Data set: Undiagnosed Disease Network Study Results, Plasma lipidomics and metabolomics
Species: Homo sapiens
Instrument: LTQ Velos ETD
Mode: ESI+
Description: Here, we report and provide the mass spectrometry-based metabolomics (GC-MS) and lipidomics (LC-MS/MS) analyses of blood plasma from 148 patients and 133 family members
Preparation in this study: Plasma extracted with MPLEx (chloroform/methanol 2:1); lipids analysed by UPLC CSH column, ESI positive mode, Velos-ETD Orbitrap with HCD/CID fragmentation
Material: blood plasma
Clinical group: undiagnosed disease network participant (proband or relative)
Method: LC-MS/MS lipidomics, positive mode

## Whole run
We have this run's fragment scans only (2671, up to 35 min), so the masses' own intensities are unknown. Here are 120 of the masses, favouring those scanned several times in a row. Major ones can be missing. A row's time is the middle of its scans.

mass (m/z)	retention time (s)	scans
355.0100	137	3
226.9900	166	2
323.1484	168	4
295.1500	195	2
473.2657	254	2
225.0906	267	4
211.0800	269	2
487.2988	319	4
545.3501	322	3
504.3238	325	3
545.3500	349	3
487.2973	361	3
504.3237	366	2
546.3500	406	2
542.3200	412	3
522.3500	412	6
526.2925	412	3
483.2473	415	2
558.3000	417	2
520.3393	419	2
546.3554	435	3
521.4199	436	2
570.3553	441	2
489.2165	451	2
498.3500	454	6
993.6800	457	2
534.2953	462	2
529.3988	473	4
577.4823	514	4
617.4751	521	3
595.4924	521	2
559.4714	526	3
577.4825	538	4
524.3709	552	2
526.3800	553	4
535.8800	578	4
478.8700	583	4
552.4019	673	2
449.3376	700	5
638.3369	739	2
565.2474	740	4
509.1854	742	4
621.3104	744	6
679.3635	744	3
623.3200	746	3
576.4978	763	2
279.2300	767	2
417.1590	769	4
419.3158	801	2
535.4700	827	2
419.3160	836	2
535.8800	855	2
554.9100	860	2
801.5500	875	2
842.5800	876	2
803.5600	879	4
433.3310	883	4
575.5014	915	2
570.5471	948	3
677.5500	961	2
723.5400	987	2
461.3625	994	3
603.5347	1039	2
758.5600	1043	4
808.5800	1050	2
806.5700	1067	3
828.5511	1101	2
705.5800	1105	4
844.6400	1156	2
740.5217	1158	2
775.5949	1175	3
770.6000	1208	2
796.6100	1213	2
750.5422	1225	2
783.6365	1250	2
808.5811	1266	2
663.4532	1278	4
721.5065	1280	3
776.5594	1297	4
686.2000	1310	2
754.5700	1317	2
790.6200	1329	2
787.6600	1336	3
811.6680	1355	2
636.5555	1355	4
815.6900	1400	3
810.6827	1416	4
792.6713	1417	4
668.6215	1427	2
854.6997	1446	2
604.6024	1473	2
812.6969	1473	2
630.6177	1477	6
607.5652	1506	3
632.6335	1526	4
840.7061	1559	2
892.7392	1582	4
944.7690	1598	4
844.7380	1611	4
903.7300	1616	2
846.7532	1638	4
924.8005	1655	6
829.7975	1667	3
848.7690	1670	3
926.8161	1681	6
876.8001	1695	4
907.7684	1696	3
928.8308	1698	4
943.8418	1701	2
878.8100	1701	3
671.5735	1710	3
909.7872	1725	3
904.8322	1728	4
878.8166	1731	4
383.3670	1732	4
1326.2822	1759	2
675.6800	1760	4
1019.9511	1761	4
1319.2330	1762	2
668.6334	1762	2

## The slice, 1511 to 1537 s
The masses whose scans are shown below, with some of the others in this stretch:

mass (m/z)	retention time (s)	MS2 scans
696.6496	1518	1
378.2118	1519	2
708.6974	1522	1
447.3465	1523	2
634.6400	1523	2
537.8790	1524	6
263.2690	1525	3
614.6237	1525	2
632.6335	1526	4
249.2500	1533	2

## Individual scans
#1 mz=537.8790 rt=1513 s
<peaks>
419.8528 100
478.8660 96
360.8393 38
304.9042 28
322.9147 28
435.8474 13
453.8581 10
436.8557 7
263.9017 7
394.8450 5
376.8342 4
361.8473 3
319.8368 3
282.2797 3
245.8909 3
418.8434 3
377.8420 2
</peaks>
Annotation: Reads as inorganic or metal-containing ion.

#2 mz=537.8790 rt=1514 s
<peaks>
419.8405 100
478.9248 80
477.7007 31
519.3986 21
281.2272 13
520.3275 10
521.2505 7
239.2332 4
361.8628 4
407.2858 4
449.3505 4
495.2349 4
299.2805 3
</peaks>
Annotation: Reads as inorganic or metal-containing ion. This scan alone may not settle the call.

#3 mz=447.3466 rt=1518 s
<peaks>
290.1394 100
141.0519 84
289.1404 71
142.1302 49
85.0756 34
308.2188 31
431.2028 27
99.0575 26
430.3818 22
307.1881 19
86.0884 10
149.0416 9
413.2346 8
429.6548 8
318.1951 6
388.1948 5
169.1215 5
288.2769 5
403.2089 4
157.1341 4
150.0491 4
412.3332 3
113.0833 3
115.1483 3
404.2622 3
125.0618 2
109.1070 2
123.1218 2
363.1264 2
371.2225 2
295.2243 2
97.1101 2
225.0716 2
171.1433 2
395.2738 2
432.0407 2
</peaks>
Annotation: Tentative composition C28H47O4+. This scan alone may not settle the call. Much of the strong signal is not assigned to this ion.

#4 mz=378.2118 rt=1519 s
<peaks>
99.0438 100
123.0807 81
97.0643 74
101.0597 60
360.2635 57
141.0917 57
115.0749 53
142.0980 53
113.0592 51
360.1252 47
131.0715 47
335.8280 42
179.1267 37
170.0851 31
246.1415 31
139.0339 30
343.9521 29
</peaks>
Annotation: Tentative composition C17H32NO8+. This scan alone may not settle the call.
Peaks: 97.0643 C6H9O+; 99.0438 C5H7O2+; 101.0597 C5H9O2+; 113.0592 C6H9O2+; 115.0749 C6H11O2+; 123.0807 C8H11O+; 141.0917 C8H13O2+
Chance of each structure for C17H28O8 [M+NH4]+: CC(=O)OCC1OC(OCCCCC(=O)O)C(C)C(C)C1OC(C)=O: 0.18; CCCC(=O)OCC1OC(OC)C(OC(=O)CCC(=O)O)C(C)C1C: 0.03; CC(=O)OCC1OC(OCCCCC(=O)O)C(OC(C)=O)C(C)C1C: 0.03; other: 0.76

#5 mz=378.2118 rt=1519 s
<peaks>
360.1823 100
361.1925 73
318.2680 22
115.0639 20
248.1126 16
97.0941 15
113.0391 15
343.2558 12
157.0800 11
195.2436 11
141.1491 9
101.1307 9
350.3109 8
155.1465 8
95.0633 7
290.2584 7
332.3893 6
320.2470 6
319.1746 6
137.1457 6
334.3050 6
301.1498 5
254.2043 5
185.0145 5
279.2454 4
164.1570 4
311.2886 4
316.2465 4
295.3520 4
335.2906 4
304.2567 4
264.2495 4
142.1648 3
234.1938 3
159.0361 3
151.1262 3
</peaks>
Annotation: Tentative composition C17H32NO8+. This scan alone may not settle the call.

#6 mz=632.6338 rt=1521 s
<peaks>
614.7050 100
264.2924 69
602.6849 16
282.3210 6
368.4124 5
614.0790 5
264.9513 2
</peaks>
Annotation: Tentative composition C42H82NO2+. This scan alone may not settle the call. Much of the strong signal is not assigned to this ion.

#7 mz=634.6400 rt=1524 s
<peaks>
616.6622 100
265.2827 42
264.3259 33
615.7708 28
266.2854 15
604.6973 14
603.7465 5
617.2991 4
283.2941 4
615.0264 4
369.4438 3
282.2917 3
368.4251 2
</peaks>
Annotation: Tentative composition C42H82NO2+. What was isolated is the M+2 isotope of that ion.

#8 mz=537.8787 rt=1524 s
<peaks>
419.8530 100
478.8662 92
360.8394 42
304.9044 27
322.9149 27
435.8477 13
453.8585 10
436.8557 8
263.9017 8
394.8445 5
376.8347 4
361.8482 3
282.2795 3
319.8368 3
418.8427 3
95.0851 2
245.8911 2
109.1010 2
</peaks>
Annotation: Reads as inorganic or metal-containing ion.

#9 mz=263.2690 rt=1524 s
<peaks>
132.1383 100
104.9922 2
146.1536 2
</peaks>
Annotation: Tentative composition C14H35N2O2+.
Peaks: 132.1383 C7H18NO+

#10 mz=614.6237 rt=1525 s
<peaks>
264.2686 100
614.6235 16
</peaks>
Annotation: A weak lead: Cer 42:1;O2, C42H83NO3, [M+H-2H2O]+.
Peaks: 264.2686 C18H34N+; 614.6235 C42H80NO+ precursor

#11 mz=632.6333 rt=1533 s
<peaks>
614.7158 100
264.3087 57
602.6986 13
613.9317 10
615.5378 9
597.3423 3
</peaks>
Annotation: Comes out with scan 10, and the two masses fit one molecule, C42H83NO3, as [M+H-2H2O]+ there and [M+H-H2O]+ here. The ion is then C42H82NO2+.

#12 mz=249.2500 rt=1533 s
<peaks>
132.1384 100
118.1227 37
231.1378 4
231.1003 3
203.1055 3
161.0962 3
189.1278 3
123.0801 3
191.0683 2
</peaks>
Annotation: No confident formula. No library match.

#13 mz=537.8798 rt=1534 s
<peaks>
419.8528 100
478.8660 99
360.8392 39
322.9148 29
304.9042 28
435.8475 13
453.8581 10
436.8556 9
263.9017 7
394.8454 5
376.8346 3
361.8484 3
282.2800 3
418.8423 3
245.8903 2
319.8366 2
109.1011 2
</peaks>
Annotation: Reads as inorganic or metal-containing ion.

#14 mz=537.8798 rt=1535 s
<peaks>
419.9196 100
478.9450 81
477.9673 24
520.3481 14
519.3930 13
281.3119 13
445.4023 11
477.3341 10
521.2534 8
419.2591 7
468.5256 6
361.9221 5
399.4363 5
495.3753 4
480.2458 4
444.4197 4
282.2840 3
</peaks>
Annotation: Reads as inorganic or metal-containing ion.

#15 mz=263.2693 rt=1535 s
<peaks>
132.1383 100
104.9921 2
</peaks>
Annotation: Tentative composition C14H35N2O2+.
Peaks: 132.1383 C7H18NO+

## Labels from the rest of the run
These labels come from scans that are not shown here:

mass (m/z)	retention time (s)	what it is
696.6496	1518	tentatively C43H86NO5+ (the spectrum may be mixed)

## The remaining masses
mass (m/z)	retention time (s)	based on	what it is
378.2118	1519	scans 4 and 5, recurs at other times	tentatively C17H32NO8+ (perhaps background, or a peak's tail)
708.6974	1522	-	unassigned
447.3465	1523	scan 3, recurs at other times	tentatively C28H47O4+ (the spectrum may be mixed) (perhaps background, or a peak's tail)
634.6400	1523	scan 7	perhaps an isotope peak of C42H82NO2+
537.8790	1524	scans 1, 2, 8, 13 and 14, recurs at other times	probably an inorganic or metal-containing ion (perhaps background, or a peak's tail)
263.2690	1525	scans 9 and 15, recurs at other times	tentatively C14H35N2O2+ (perhaps background, or a peak's tail)
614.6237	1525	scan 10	tentatively Cer 42:1;O2, C42H83NO3 [M+H-2H2O]+
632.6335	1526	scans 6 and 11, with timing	probably [M+H-H2O]+ of the molecule that gives 614.6237 (tentatively Cer 42:1;O2)
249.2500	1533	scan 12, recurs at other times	unassigned (perhaps background, or a peak's tail)

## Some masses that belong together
- At 1525 s, 2 masses probably come from one molecule, tentatively Cer 42:1;O2 (C42H83NO3): 614.6237 [M+H-2H2O]+ and 632.6335 [M+H-H2O]+.